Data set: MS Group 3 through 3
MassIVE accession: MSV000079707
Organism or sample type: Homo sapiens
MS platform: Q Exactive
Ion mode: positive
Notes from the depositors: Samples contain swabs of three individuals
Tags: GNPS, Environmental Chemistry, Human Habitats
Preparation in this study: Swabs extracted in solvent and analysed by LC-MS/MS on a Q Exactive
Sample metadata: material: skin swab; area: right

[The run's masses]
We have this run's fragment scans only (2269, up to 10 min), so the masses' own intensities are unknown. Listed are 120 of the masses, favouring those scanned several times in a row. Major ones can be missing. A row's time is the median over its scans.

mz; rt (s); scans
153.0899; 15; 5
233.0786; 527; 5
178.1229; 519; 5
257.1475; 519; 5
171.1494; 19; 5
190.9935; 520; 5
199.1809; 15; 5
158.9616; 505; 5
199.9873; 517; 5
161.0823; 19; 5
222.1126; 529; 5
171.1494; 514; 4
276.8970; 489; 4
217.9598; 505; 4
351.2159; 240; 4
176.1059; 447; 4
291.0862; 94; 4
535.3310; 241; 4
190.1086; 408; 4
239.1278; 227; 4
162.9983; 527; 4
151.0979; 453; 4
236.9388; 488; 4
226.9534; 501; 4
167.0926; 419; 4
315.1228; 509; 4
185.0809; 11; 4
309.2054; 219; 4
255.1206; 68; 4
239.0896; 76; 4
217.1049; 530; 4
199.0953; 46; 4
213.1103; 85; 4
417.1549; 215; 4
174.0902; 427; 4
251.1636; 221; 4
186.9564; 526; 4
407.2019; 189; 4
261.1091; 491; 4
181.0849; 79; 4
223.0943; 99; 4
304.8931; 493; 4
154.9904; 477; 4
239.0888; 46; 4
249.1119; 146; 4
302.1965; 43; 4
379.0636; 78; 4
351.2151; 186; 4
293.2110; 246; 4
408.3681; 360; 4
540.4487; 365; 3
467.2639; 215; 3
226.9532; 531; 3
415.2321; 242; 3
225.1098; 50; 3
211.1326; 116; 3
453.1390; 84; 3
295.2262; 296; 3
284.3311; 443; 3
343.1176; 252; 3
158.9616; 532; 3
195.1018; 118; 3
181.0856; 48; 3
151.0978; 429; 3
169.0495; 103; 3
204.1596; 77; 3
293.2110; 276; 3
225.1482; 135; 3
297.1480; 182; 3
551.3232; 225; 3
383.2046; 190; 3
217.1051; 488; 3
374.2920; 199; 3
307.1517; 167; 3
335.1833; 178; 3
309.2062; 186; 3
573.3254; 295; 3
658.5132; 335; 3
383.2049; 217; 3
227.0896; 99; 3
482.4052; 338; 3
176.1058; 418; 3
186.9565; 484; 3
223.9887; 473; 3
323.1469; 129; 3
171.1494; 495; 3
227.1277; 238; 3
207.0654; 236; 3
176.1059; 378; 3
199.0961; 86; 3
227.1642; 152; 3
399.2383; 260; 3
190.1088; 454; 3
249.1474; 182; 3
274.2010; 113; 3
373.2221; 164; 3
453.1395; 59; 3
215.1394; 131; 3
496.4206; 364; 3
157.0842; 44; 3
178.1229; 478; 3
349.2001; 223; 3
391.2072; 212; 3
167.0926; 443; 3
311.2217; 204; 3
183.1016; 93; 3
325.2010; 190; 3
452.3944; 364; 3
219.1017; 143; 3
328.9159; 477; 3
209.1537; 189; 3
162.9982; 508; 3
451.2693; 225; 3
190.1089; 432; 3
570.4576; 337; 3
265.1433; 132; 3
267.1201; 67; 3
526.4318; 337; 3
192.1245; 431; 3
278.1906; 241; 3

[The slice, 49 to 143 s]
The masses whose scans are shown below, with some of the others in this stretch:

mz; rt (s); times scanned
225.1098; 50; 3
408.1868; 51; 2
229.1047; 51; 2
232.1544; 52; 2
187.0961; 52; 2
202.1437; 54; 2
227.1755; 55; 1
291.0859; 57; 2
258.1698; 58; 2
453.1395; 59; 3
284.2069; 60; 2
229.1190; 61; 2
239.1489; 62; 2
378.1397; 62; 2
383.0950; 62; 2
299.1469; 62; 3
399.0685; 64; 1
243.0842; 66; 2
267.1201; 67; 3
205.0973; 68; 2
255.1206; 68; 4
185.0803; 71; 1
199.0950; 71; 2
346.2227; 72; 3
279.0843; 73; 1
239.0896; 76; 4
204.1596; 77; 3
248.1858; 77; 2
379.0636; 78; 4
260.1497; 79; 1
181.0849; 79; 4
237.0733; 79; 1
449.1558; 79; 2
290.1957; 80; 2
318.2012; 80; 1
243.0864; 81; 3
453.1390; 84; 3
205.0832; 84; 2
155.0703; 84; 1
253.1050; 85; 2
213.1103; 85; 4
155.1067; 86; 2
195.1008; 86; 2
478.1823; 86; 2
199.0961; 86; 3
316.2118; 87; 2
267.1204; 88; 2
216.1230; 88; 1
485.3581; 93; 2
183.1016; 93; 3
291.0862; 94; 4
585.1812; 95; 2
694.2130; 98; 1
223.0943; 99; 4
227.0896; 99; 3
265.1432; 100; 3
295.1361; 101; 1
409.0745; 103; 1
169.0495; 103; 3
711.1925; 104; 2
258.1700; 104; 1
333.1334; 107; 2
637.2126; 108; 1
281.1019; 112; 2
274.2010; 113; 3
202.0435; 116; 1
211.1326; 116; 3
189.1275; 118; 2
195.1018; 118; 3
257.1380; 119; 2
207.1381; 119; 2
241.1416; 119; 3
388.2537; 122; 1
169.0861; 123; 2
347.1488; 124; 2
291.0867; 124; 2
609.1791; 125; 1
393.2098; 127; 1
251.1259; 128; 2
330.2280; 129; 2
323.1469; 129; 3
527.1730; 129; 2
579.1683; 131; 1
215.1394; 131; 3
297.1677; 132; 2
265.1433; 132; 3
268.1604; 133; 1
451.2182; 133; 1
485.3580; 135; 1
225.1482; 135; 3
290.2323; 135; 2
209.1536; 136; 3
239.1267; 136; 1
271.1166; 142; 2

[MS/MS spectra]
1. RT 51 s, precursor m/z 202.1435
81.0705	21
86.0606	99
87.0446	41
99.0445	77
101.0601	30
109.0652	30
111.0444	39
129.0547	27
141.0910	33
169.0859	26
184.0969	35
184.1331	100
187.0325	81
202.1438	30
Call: Likely formula C10H19NO3 ([M+H]+, ion C10H20NO3+). Estimated probability 0.95.
Annotated peaks:
202.1438 = C10H20NO3+ (precursor)
184.1331 = C10H18NO2+ (loss of H2O)
141.0910 = C8H13O2+ (loss of C2H7NO)
129.0547 = C6H9O3+ (loss of C4H11N)
111.0444 = C6H7O2+
109.0652 = C7H9O+
101.0601 = C5H9O2+
99.0445 = C5H7O2+
87.0446 = C4H7O2+
86.0606 = C4H8NO+
81.0705 = C6H9+

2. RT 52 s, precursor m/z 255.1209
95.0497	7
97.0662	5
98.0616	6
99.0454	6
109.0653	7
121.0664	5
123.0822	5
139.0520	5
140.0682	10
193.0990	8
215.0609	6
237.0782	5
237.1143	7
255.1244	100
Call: No confident match or formula.

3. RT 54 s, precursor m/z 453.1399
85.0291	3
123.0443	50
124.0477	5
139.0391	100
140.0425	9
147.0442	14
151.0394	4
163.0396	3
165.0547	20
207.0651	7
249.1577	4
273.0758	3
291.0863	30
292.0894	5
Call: [M+H]+ of C21H24O11; a weak lead is Catechin 7-O-glucopyranoside, OCC1OC(Oc2cc(O)c3c(c2)OC(c2ccc(O)c(O)c2)C(O)C3)C(O)C(O)C1O or something close to it. Estimated probability 0.50. Likely class: Flavonoids.
Annotated peaks:
291.0863 = C15H15O6+
207.0651 = C11H11O4+
165.0547 = C9H9O3+
151.0394 = C8H7O3+
147.0442 = C9H7O2+
139.0391 = C7H7O3+
123.0443 = C7H7O2+

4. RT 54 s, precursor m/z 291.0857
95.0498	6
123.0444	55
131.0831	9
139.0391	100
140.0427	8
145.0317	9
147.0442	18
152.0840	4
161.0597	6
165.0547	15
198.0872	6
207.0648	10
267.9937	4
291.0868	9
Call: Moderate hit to epicatechin, Oc1cc(O)c2c(c1)OC(c1ccc(O)c(O)c1)C(O)C2; C15H14O6 as [M+H]+. The formula is firmer than the structure. Alternative with the same formula: 3`,4,4`,5,7-Pentahydroxyflavan (Oc1cc(O)c2c(c1)OC(c1ccc(O)c(O)c1)CC2O). (Phenylpropanoids and polyketides / Flavonoids).
Annotated peaks:
291.0868 = C15H15O6+ (precursor)
207.0648 = C11H11O4+ (loss of C4H4O2)
165.0547 = C9H9O3+
161.0597 = C10H9O2+
147.0442 = C9H7O2+
139.0391 = C7H7O3+
123.0444 = C7H7O2+
95.0498 = C6H7O+

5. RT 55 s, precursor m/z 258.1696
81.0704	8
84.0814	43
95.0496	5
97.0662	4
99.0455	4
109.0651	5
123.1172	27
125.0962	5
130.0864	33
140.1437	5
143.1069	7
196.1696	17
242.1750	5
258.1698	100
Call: Best ion formula, uncertain: C13H24NO4+. Estimated probability 0.59.
Annotated peaks:
258.1698 = C13H24NO4+ (precursor)
196.1696 = C12H22NO+ (loss of CH2O3)
143.1069 = C8H15O2+
140.1437 = C9H18N+
130.0864 = C6H12NO2+
125.0962 = C8H13O+
123.1172 = C9H15+
109.0651 = C7H9O+
95.0496 = C6H7O+
84.0814 = C5H10N+
81.0704 = C6H9+

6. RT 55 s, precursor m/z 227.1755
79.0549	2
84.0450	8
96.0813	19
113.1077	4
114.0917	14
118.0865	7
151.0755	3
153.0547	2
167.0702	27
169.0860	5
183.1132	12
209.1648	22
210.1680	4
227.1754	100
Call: Composition C12H23N2O2+; not identified further. A better scan would help confirm this. Estimated probability 0.97.
Annotated peaks:
227.1754 = C12H23N2O2+ (precursor)
209.1648 = C12H21N2O+ (loss of H2O)
183.1132 = C9H15N2O2+ (loss of C3H8)
118.0865 = C5H12NO2+
114.0917 = C6H12NO+
113.1077 = C6H13N2+
96.0813 = C6H10N+
84.0450 = C4H6NO+
79.0549 = C6H7+

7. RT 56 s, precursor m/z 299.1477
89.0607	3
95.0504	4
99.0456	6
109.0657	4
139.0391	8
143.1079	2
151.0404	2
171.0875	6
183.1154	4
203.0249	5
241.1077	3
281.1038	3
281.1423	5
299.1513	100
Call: Fragments with one fitting formula: 171.0875 C6H11N4O2+, 139.0391 C7H7O3+.

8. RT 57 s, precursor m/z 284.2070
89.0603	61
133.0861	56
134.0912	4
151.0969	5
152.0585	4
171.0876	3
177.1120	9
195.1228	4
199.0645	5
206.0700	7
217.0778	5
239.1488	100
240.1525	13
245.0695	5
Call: Best ion formula, uncertain: C12H30NO6+. The call may need more than this one scan. Estimated probability 0.68.
Annotated peaks:
239.1488 = C10H23O6+ (loss of C2H7N)
151.0969 = C6H15O4+
133.0861 = C6H13O3+
89.0603 = C4H9O2+

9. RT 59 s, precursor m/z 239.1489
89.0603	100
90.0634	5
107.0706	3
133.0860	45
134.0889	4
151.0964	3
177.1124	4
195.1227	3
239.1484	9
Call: Composition C10H23O6+; not identified further. Estimated probability 1.00. Likely class: Organooxygen compounds. May be an in-source fragment.
Annotated peaks:
239.1484 = C10H23O6+ (precursor)
177.1124 = C8H17O4+ (loss of C2H6O2)
133.0860 = C6H13O3+
89.0603 = C4H9O2+

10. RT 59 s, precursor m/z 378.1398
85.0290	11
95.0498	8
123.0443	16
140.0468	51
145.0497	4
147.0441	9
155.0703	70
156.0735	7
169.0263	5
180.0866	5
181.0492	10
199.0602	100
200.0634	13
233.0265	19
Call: [M+NH4]+ of C15H20O10: Glucosyringic acid, COc1cc(C(=O)O)cc(OC)c1OC1OC(CO)C(O)C(O)C1O, or an isomer much like it. Estimated probability 0.94. Likely class: Tannins.
Possible structures for C15H20O10 [M+NH4]+ (probability):
40% Glucosyringic acid, COc1cc(C(=O)O)cc(OC)c1OC1OC(CO)C(O)C(O)C1O
12% Benzoic acid + 1O, 2MeO, O-Hex, COc1cc(C(=O)OC2OC(CO)C(O)C(O)C2O)cc(OC)c1O
48% none of these
Annotated peaks:
199.0602 = C9H11O5+
181.0492 = C9H9O4+
180.0866 = C6H14NO5+
155.0703 = C8H11O3+
147.0441 = C9H7O2+
145.0497 = C6H9O4+
140.0468 = C7H8O3+•
123.0443 = C7H7O2+
95.0498 = C6H7O+
85.0290 = C4H5O2+

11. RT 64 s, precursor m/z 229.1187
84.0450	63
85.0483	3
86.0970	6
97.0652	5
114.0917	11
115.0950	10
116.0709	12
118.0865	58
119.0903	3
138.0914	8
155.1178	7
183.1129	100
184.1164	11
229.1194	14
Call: Formula C10H16N2O4, ion [M+H]+. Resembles Pyroglutamylvaline (CC(C)C(NC(=O)C1CCC(=O)N1)C(=O)O) but not peak for peak; possibly an isomer. Belongs to Organic acids and derivatives > Carboxylic acids and derivatives.
Annotated peaks:
229.1194 = C10H17N2O4+ (precursor)
183.1129 = C9H15N2O2+ (loss of CH2O2)
155.1178 = C8H15N2O+ (loss of C2H2O3)
138.0914 = C8H12NO+ (loss of C2H5NO3)
118.0865 = C5H12NO2+
116.0709 = C5H10NO2+
86.0970 = C5H12N+
84.0450 = C4H6NO+

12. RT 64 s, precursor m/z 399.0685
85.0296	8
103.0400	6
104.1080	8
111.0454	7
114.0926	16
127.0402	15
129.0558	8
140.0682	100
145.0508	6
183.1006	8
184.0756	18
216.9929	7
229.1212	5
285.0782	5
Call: Appears at about the same time as scan 10, and together they fit one molecule, C15H20O10, as [M+NH4]+ there and [M+K]+ here. So this ion is probably C15H20KO10+.

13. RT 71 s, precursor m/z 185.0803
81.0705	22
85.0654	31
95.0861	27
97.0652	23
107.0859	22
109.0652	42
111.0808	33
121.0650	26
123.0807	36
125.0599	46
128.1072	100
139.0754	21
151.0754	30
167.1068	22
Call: Likely formula C9H12O4 ([M+H]+, ion C9H13O4+). Estimated probability 0.75.
Annotated peaks:
139.0754 = C8H11O2+ (loss of CH2O2)
125.0599 = C7H9O2+ (loss of C2H4O2)
121.0650 = C8H9O+ (loss of CH2O2 + H2O)
111.0808 = C7H11O+ (loss of C2H2O3)
109.0652 = C7H9O+ (loss of C2H4O3)
107.0859 = C8H11+ (loss of CH2O4)
97.0652 = C6H9O+ (loss of C3H4O3)
95.0861 = C7H11+ (loss of C2H2O4)
85.0654 = C5H9O+
81.0705 = C6H9+

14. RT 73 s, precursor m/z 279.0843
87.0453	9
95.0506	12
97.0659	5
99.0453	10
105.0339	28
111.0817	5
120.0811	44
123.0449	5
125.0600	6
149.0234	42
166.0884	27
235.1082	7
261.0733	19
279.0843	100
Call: Precursor loses H2O to 261.0733. Fragments with one fitting formula: 125.0600 C7H9O2+, 123.0449 C7H7O2+, 120.0811 C8H10N+. Possible markers: 120.0811 (phenylalanine immonium).

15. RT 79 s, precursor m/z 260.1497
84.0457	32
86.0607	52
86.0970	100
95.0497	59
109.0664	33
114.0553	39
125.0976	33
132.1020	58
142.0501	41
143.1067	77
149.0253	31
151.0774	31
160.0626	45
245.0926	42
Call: Likely formula C12H21NO5 ([M+H]+, ion C12H22NO5+).

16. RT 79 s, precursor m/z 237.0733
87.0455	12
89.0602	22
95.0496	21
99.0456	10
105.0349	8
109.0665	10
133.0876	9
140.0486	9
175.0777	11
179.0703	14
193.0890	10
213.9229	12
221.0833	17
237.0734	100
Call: Composition C10H14NaO5+; not identified further. Another ion of the same compound would help confirm this.

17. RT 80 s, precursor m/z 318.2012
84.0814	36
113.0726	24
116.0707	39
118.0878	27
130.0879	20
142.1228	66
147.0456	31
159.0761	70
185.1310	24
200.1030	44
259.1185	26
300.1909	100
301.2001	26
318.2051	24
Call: Precursor loses H2O to 300.1909. Formula candidates: C14H28N3O5+, score 0.57. If right, neutral C14H27N3O5, [M+H]+. Under C14H28N3O5+: assigned ions: 300.1909 C14H26N3O4+, 200.1030 C8H14N3O3+, 159.0761 C6H11N2O3+, 142.1228 C8H16NO+, 116.0707 C5H10NO2+, 84.0814 C5H10N+.

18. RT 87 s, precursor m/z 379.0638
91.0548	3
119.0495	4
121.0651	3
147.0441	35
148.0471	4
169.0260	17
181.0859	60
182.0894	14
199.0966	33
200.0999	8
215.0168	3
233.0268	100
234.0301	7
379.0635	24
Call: Best ion formula, uncertain: C15H16NaO10+. Estimated probability 0.61.
Possible structures for C15H16O10 [M+Na]+ (probability):
26% Coumaroyl + C6H9O8, O=C(C=Cc1ccc(O)cc1)OC(C(=O)O)C(O)C(O)C(O)C(=O)O
74% none of these
Annotated peaks:
379.0635 = C15H16NaO10+ (precursor)
233.0268 = C6H10NaO8+
181.0859 = C10H13O3+
169.0260 = C9H6NaO2+
147.0441 = C9H7O2+
119.0495 = C8H7O+

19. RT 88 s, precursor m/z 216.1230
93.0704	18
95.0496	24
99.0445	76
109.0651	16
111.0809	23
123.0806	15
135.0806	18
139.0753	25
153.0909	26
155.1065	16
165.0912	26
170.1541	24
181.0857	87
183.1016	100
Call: Composition C10H18NO4+; not identified further. Estimated probability 1.00.
Annotated peaks:
181.0857 = C10H13O3+ (loss of H2O + NH3)
155.1065 = C9H15O2+ (loss of CH3NO2)
153.0909 = C9H13O2+ (loss of CH5NO2)
139.0753 = C8H11O2+ (loss of C2H7NO2)
135.0806 = C9H11O+
111.0809 = C7H11O+
109.0651 = C7H9O+
99.0445 = C5H7O2+
95.0496 = C6H7O+
93.0704 = C7H9+

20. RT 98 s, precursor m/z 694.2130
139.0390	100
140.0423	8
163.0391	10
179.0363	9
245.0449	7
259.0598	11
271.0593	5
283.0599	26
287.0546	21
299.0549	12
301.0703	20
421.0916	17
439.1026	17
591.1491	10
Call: Formula candidates: C35H36NO14+, score 0.53. Under C35H36NO14+: peaks explained: 591.1491 C31H27O12+, 439.1026 C23H19O9+, 421.0916 C23H17O8+, 301.0703 C16H13O6+, 299.0549 C16H11O6+, 287.0546 C15H11O6+, 283.0599 C16H11O5+, 271.0593 C15H11O5+, 259.0598 C14H11O5+, 245.0449 C13H9O5+, 163.0391 C9H7O3+, 139.0390 C7H7O3+.

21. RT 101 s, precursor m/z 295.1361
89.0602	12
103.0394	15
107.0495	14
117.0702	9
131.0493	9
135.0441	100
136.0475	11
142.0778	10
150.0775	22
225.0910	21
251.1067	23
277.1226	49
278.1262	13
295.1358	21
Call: Fragments with one fitting formula: 117.0702 C9H9+, 107.0495 C7H7O+, 103.0394 C4H7O3+, 89.0602 C4H9O2+.

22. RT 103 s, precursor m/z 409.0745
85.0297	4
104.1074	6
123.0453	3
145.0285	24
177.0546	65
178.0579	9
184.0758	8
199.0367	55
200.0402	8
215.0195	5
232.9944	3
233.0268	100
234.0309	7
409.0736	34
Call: Likely O-Feruloylgalactaric acid, COc1cc(C=CC(=O)OC(C(=O)O)C(O)C(O)C(O)C(=O)O)ccc1O (C16H18O11, [M+Na]+). Estimated probability 0.83. Likely class: Organooxygen compounds.
Possible structures for C16H18O11 [M+Na]+ (probability):
83% O-Feruloylgalactaric acid, COc1cc(C=CC(=O)OC(C(=O)O)C(O)C(O)C(O)C(=O)O)ccc1O
17% none of these
Annotated peaks:
409.0736 = C16H18NaO11+ (precursor)
233.0268 = C6H10NaO8+
215.0195 = C8H7O7+
199.0367 = C10H8NaO3+
177.0546 = C10H9O3+ feruloyl acylium
145.0285 = C9H5O2+

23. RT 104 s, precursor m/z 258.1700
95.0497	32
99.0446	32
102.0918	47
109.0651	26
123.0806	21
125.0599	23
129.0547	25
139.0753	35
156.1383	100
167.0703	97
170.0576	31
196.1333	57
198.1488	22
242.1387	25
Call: Best ion formula, uncertain: C13H24NO4+. Estimated probability 0.77.
Annotated peaks:
242.1387 = C12H20NO4+ (loss of CH4)
198.1488 = C11H20NO2+ (loss of C2H4O2)
196.1333 = C11H18NO2+ (loss of C2H6O2)
170.0576 = C8H10O4+•
156.1383 = C9H18NO+
139.0753 = C8H11O2+
129.0547 = C6H9O3+
125.0599 = C7H9O2+
109.0651 = C7H9O+
99.0446 = C5H7O2+
95.0497 = C6H7O+

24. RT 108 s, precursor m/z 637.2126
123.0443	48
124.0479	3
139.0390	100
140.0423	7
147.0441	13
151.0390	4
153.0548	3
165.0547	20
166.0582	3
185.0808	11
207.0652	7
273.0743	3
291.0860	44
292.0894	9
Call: Fragments with one fitting formula: 139.0390 C7H7O3+, 123.0443 C7H7O2+.

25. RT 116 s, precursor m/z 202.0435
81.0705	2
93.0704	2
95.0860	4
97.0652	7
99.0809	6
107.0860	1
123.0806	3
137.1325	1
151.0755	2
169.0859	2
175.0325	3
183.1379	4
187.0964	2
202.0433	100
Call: Precursor loses HCN to 175.0325.

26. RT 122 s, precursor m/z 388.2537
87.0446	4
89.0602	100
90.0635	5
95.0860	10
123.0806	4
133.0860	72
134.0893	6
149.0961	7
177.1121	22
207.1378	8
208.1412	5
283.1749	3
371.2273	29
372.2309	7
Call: Likely Octaethylene glycol, OCCOCCOCCOCCOCCOCCOCCOCCO (C16H34O9, [M+NH4]+). Estimated probability 0.88. Likely class: Organooxygen compounds.
Possible structures for C16H34O9 [M+NH4]+ (probability):
88% Octaethylene glycol, OCCOCCOCCOCCOCCOCCOCCOCCO
12% none of these
Annotated peaks:
371.2273 = C16H35O9+ (loss of NH3)
207.1378 = C13H19O2+
177.1121 = C8H17O4+
149.0961 = C10H13O+
133.0860 = C6H13O3+
95.0860 = C7H11+
89.0602 = C4H9O2+

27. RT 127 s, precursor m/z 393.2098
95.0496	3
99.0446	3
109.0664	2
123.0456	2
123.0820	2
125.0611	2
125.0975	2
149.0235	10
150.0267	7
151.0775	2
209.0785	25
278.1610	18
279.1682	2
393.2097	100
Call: Appears at about the same time as scan 26, and together they fit one molecule, C16H34O9, as [M+NH4]+ there and [M+Na]+ here. Likely Octaethylene glycol, OCCOCCOCCOCCOCCOCCOCCOCCO (C16H34O9, [M+Na]+). Another ion of the same compound would help confirm this. Estimated probability 0.74.
Annotated peaks:
393.2097 = C16H34NaO9+ (precursor)
149.0235 = C8H5O3+
99.0446 = C5H7O2+
95.0496 = C6H7O+

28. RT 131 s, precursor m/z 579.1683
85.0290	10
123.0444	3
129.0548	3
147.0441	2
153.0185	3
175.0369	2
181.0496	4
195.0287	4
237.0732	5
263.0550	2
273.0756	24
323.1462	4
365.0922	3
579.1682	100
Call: Formula candidates: C25H32NaO14+, score 0.58. If right, neutral C25H32O14, [M+Na]+. Under C25H32NaO14+: peaks explained: 365.0922 C10H21O14+, 323.1462 C15H24NaO6+, 273.0756 C15H13O5+, 263.0550 C13H11O6+, 237.0732 C10H14NaO5+, 195.0287 C9H7O5+, 181.0496 C9H9O4+, 175.0369 C8H8NaO3+, 153.0185 C7H5O4+, 147.0441 C9H7O2+, 129.0548 C6H9O3+, 123.0444 C7H7O2+, 85.0290 C4H5O2+.

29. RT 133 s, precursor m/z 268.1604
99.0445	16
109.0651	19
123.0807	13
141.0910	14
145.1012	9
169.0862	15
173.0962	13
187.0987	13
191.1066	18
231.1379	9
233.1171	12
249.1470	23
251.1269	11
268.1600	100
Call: No annotation.

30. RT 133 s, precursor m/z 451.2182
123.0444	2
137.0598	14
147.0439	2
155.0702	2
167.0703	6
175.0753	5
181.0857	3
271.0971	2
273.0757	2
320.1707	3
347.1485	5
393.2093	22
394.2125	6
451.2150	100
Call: Fragments with one fitting formula: 123.0444 C7H7O2+.

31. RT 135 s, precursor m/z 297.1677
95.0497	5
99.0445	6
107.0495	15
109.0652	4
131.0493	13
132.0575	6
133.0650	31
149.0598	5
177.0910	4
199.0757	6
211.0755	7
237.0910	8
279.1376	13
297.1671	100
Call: Fragments with one fitting formula: 99.0445 C5H7O2+, 95.0497 C6H7O+.

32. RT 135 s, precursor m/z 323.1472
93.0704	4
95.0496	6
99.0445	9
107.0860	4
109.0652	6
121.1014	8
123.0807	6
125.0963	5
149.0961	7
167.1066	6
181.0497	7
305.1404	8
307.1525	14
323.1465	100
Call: Likely formula C15H24O6 ([M+Na]+, ion C15H24NaO6+). A better scan would help confirm this. Estimated probability 0.72.
Annotated peaks:
323.1465 = C15H24NaO6+ (precursor)
181.0497 = C9H9O4+
167.1066 = C10H15O2+
149.0961 = C10H13O+
125.0963 = C8H13O+
121.1014 = C9H13+
109.0652 = C7H9O+
107.0860 = C8H11+
99.0445 = C5H7O2+
95.0496 = C6H7O+
93.0704 = C7H9+

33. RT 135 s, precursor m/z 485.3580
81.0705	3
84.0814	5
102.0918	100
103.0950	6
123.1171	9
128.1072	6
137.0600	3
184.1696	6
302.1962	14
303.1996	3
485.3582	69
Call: Likely CC1(C)CC(OC(=O)CCC(=O)OC2CC(C)(C)N(CCO)C(C)(C)C2)CC(C)(C)N1CCO (C26H48N2O6, [M+H]+). Estimated probability 0.72. Likely class: Piperidines.
Possible structures for C26H48N2O6 [M+H]+ (probability):
72% CC1(C)CC(OC(=O)CCC(=O)OC2CC(C)(C)N(CCO)C(C)(C)C2)CC(C)(C)N1CCO
4% CCON1C(C)(C)CC(OC(=O)CCC(=O)OC2CC(C)(C)N(OCC)C(C)(C)C2)CC1(C)C
24% none of these
Annotated peaks:
485.3582 = C26H49N2O6+ (precursor)
302.1962 = C15H28NO5+
184.1696 = C11H22NO+
128.1072 = C7H14NO+
123.1171 = C9H15+
102.0918 = C5H12NO+
84.0814 = C5H10N+ tetrahydropyridinium (piperidine type)

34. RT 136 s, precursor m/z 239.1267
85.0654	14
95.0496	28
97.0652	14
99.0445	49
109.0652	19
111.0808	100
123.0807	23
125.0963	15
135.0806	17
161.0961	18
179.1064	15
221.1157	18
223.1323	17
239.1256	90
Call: Precursor loses H2O to 221.1157, C2H4O2 to 179.1064. Formula candidates: C13H19O4+, score 0.85. If right, neutral C13H18O4, [M+H]+. Under C13H19O4+: fragments: 179.1064 C11H15O2+, 161.0961 C11H13O+, 135.0806 C9H11O+, 125.0963 C8H13O+, 111.0808 C7H11O+, 109.0652 C7H9O+, 99.0445 C5H7O2+, 97.0652 C6H9O+, 95.0496 C6H7O+, 85.0654 C5H9O+.

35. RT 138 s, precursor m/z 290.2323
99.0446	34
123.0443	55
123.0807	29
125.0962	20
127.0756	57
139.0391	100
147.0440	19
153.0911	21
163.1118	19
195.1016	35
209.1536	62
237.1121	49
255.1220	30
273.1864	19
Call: No confident match or formula.

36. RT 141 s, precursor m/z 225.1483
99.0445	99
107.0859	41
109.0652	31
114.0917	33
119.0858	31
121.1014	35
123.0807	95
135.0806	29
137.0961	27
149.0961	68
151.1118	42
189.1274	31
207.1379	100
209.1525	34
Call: Likely formula C13H20O3 ([M+H]+, ion C13H21O3+). Estimated probability 0.87.
Annotated peaks:
207.1379 = C13H19O2+ (loss of H2O)
189.1274 = C13H17O+ (loss of 2 H2O)
151.1118 = C10H15O+ (loss of C3H6O2)
149.0961 = C10H13O+ (loss of C3H8O2)
137.0961 = C9H13O+ (loss of C4H8O2)
135.0806 = C9H11O+ (loss of C4H10O2)
121.1014 = C9H13+
119.0858 = C9H11+
109.0652 = C7H9O+
107.0859 = C8H11+
99.0445 = C5H7O2+

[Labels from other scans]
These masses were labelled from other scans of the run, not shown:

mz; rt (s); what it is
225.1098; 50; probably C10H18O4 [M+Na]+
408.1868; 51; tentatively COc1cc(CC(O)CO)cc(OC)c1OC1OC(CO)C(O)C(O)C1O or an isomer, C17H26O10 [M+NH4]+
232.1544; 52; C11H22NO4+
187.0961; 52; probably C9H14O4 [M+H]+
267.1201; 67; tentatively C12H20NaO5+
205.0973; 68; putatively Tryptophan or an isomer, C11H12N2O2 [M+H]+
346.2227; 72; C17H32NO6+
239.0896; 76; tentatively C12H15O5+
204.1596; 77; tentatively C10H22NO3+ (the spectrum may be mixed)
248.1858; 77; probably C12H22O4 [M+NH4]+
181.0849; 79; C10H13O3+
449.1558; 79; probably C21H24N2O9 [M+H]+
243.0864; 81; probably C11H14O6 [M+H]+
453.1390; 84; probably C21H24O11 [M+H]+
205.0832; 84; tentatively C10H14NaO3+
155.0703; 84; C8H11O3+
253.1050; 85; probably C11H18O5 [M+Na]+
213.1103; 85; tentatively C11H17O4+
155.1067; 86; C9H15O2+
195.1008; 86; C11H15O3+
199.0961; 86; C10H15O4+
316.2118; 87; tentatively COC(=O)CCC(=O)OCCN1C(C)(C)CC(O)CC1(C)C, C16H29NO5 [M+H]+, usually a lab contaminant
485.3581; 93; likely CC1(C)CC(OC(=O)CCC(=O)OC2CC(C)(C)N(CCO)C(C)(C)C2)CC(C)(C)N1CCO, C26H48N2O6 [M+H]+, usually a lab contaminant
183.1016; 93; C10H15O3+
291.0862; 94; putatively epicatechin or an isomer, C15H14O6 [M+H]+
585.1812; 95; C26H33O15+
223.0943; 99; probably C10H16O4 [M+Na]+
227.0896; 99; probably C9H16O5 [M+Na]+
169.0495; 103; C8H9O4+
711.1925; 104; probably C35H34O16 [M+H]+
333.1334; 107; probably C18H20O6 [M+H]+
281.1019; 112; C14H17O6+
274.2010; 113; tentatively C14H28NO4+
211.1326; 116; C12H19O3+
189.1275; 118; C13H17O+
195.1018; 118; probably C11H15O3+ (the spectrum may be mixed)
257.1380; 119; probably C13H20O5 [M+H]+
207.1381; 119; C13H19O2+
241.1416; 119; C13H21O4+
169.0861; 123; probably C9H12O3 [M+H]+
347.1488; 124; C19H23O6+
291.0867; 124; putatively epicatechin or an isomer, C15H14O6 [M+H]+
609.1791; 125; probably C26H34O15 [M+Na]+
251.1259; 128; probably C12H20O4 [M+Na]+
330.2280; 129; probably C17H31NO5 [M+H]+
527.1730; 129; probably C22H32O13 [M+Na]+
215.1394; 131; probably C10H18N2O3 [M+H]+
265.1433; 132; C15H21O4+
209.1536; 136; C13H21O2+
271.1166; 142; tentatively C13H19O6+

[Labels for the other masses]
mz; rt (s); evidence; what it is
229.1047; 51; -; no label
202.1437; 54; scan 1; probably C10H19NO3 [M+H]+
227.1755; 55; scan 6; probably C12H23N2O2+
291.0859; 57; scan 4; tentatively epicatechin or an isomer, C15H14O6 [M+H]+
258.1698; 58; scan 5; tentatively C13H24NO4+
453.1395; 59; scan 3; tentatively Catechin 7-O-glucopyranoside or an isomer, C21H24O11 [M+H]+
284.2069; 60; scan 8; tentatively C12H30NO6+
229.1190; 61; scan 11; tentatively Pyroglutamylvaline or an isomer, C10H16N2O4 [M+H]+
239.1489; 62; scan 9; C10H23O6+
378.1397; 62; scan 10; Glucosyringic acid or an isomer, C15H20O10 [M+NH4]+
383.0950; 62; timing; probably [M+Na]+ of the molecule that gives 378.1397 (Glucosyringic acid or an isomer)
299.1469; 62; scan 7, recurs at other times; no label (perhaps background, or a peak's tail)
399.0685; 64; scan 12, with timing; probably [M+K]+ of the molecule that gives 378.1397 (Glucosyringic acid or an isomer)
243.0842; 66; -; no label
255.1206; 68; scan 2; no label
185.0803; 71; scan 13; probably C9H12O4 [M+H]+
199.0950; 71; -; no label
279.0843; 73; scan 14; no label
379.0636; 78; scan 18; tentatively C15H16NaO10+
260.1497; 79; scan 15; probably C12H21NO5 [M+H]+
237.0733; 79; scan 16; probably C10H14NaO5+
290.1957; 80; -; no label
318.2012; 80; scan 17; no label
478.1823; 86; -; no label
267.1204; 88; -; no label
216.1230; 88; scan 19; C10H18NO4+
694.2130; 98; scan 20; no label
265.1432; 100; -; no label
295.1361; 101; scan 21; no label
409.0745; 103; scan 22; likely O-Feruloylgalactaric acid, C16H18O11 [M+Na]+
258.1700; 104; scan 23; tentatively C13H24NO4+
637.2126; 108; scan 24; no label
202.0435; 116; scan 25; no label
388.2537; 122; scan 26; likely Octaethylene glycol, C16H34O9 [M+NH4]+, usually a lab contaminant
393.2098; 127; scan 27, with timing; probably [M+Na]+ of the molecule that gives 388.2537 (likely Octaethylene glycol), usually a lab contaminant
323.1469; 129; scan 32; probably C15H24O6 [M+Na]+
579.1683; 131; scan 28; no label
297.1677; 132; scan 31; no label
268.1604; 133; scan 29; no label
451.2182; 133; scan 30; no label
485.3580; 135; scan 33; likely CC1(C)CC(OC(=O)CCC(=O)OC2CC(C)(C)N(CCO)C(C)(C)C2)CC(C)(C)N1CCO, C26H48N2O6 [M+H]+, usually a lab contaminant
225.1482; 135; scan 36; probably C13H20O3 [M+H]+
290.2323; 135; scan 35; no label
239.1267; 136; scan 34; no label

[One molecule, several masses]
- At 62 s, 3 masses probably come from one molecule, Glucosyringic acid or an isomer (C15H20O10): 378.1397 [M+NH4]+, 383.0950 [M+Na]+ and 399.0685 [M+K]+.
- At 122 s, 2 masses probably come from one molecule, likely Octaethylene glycol (C16H34O9), usually a lab contaminant: 388.2537 [M+NH4]+ and 393.2098 [M+Na]+.